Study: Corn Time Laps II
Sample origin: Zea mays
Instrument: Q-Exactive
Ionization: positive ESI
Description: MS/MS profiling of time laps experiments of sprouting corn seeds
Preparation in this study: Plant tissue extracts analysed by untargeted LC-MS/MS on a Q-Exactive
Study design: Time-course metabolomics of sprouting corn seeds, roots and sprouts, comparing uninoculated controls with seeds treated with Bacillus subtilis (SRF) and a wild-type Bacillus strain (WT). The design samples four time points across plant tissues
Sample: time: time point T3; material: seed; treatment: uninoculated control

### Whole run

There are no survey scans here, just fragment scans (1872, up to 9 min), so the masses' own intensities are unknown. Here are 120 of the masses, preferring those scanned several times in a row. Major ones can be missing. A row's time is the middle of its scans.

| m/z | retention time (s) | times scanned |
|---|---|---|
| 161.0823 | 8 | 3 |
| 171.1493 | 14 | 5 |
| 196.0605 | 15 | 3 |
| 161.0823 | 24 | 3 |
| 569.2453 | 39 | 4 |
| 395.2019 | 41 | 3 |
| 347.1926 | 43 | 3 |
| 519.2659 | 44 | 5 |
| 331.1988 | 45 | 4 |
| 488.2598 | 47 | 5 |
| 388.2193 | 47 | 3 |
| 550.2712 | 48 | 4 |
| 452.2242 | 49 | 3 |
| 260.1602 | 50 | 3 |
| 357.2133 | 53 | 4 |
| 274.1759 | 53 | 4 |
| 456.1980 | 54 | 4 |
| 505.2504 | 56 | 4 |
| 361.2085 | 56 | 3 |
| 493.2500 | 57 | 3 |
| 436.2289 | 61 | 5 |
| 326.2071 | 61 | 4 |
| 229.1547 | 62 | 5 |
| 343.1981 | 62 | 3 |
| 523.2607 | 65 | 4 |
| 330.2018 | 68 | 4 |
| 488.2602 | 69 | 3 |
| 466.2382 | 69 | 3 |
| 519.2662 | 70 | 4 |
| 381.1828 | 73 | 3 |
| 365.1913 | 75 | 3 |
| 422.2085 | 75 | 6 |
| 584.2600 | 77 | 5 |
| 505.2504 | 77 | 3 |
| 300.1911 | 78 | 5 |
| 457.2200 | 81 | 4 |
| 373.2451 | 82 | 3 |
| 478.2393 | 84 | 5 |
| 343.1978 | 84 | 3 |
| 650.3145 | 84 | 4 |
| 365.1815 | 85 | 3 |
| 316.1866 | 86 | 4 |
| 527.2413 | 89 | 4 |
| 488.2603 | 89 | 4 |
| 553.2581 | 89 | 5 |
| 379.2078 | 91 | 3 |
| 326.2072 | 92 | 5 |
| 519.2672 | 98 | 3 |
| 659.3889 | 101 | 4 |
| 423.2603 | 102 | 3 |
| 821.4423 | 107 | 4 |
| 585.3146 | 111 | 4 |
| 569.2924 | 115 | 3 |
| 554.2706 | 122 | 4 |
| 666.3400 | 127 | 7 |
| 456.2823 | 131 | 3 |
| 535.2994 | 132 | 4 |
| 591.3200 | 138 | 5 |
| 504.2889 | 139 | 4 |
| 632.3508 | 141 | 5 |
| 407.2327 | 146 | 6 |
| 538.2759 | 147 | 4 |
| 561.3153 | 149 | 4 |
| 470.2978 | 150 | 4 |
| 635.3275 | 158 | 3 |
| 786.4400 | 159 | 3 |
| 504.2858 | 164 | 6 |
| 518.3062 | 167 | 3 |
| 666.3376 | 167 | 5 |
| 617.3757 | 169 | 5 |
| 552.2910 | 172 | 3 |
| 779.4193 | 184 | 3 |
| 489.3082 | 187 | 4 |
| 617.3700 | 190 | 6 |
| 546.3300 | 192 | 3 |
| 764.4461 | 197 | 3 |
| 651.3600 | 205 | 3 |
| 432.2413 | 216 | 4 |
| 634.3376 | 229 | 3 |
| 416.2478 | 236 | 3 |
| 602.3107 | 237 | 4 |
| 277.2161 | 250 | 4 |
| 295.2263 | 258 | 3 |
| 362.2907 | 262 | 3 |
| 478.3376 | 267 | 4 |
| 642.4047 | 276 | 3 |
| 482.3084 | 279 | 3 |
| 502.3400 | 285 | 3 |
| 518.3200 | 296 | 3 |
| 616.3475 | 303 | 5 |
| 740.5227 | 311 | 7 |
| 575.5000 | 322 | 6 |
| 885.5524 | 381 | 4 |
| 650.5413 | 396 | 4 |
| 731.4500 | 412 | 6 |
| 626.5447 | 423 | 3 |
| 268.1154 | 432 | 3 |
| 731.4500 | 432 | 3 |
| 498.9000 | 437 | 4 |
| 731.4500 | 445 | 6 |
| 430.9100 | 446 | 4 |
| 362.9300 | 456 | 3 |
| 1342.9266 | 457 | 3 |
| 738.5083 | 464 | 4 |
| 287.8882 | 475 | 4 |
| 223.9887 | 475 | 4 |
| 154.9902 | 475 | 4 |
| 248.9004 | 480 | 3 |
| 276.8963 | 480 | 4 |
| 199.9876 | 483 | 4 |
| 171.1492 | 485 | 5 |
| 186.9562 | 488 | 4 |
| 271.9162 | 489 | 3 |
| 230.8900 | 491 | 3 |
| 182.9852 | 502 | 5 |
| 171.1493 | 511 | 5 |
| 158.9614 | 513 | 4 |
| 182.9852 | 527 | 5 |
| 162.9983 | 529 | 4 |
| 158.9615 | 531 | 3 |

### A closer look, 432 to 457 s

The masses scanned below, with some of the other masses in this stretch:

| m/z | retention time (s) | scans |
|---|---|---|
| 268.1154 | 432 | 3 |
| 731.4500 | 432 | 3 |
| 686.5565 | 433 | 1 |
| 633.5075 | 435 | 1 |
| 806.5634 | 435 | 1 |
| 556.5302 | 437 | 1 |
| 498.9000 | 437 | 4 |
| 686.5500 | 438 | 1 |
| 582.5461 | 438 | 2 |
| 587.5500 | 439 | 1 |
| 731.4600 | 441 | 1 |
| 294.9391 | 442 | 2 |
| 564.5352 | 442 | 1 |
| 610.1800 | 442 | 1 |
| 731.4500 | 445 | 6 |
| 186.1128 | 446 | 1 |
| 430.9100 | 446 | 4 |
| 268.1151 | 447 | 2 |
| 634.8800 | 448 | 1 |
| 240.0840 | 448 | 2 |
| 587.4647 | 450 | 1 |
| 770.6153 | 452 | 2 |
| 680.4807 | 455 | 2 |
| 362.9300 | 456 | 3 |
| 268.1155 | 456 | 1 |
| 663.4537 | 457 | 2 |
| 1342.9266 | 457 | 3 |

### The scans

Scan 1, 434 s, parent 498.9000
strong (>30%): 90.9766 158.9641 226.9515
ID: Likely salt cluster ion. Estimated probability 0.96.

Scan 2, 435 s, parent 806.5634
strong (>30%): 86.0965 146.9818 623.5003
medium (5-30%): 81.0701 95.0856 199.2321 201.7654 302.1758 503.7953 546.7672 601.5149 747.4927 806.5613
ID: Precursor loses C3H9N to 747.4927. Ion formula probably C44H82NNaO8P+. Estimated probability 0.63. Class: Glycerophospholipids.

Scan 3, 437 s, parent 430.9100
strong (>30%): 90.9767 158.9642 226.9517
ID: Likely salt cluster ion. Estimated probability 0.80.

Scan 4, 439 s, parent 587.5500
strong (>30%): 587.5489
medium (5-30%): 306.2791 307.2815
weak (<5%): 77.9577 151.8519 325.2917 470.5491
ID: Ion formula C36H72N2NaO2+; adduct and structure open. This ion alone may not settle the call.

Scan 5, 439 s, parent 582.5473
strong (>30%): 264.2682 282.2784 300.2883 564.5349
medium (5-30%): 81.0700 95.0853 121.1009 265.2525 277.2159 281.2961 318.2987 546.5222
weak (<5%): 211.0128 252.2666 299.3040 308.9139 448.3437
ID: Precursor loses H2O to 564.5349. Tentatively the lipid Cer 36:1;O3 (C36H71NO4, [M+H]+). Estimated probability 0.54.

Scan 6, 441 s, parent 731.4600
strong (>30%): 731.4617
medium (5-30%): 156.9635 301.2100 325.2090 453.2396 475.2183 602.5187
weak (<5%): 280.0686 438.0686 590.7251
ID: Ion formula probably C40H69NaO8P+. A better scan would help confirm this.

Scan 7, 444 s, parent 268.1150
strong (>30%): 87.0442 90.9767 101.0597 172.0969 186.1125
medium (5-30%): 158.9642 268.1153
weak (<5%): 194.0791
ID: C11H19NNaO5+; most likely C11H19NO5 as [M+Na]+. No structure assigned. Estimated probability 0.85. Class: Carboxylic acids and derivatives. This ion alone may not settle the call.

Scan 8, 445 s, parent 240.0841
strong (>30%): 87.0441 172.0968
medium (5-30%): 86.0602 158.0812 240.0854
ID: Small ions: 87.0441 C4H7O2+, 86.0602 C4H8NO+. Ranked ion formulas (unconfirmed): C9H15NNaO5+, score 0.13. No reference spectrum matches.

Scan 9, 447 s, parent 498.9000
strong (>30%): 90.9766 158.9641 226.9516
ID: Likely salt cluster ion. Estimated probability 0.96.

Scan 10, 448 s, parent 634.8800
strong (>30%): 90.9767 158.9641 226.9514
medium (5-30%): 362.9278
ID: Likely salt cluster ion. Estimated probability 0.80.

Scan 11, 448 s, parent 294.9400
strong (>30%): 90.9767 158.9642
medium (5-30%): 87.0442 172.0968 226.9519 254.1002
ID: Likely salt cluster ion. Estimated probability 0.80.

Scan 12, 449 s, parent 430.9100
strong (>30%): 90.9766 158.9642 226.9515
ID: Likely salt cluster ion. Estimated probability 0.80.

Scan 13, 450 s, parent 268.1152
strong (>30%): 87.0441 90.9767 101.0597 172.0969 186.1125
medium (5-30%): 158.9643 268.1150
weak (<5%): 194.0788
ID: C11H19NNaO5+; most likely C11H19NO5 as [M+Na]+. No structure assigned. This ion alone may not settle the call. Estimated probability 0.84.

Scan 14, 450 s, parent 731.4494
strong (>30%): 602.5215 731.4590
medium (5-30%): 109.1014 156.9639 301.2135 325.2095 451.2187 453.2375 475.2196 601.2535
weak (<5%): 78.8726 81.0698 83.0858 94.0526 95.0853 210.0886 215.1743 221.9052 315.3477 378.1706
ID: Small ions: 109.1014 C8H13+, 95.0853 C7H11+, 83.0858 C6H11+, 81.0698 C6H9+. No confident formula. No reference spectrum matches.

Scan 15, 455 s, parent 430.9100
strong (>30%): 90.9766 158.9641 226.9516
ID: Likely salt cluster ion. Estimated probability 0.80.

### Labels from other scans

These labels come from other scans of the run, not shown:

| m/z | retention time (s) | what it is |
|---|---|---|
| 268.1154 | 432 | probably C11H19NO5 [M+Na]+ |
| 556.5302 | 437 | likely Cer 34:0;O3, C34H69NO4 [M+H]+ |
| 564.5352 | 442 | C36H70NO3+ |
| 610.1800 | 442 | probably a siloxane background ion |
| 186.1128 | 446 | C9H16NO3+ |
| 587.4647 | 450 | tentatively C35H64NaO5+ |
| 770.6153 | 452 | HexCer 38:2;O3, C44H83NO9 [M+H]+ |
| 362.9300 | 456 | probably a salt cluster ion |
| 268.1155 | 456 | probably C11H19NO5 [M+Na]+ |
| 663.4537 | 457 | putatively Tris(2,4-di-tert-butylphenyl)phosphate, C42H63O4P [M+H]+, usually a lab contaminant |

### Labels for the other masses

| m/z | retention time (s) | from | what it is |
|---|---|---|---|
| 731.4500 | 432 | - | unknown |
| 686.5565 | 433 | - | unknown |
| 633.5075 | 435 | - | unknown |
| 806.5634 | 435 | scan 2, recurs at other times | tentatively C44H82NNaO8P+ (perhaps background, or a peak's tail) |
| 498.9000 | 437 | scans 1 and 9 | probably a salt cluster ion |
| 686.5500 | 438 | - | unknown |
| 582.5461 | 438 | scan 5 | tentatively Cer 36:1;O3, C36H71NO4 [M+H]+ |
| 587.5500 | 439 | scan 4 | probably C36H72N2NaO2+ |
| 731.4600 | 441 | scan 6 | tentatively C40H69NaO8P+ |
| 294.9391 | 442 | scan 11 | probably a salt cluster ion |
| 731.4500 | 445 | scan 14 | unknown |
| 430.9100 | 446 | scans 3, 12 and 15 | probably a salt cluster ion |
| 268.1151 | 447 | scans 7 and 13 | probably C11H19NO5 [M+Na]+ |
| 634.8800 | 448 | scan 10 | probably a salt cluster ion |
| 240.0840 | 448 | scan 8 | unknown |
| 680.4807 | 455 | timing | probably [M+NH4]+ of the molecule that gives 663.4537 (putatively Tris(2,4-di-tert-butylphenyl)phosphate), usually a lab contaminant |
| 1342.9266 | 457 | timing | probably [2M+NH4]+ of the molecule that gives 663.4537 (putatively Tris(2,4-di-tert-butylphenyl)phosphate), usually a lab contaminant |

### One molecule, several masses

- At 457 s, 3 masses probably come from one molecule, putatively Tris(2,4-di-tert-butylphenyl)phosphate (C42H63O4P), usually a lab contaminant: 663.4537 [M+H]+, 680.4807 [M+NH4]+ and 1342.9266 [2M+NH4]+.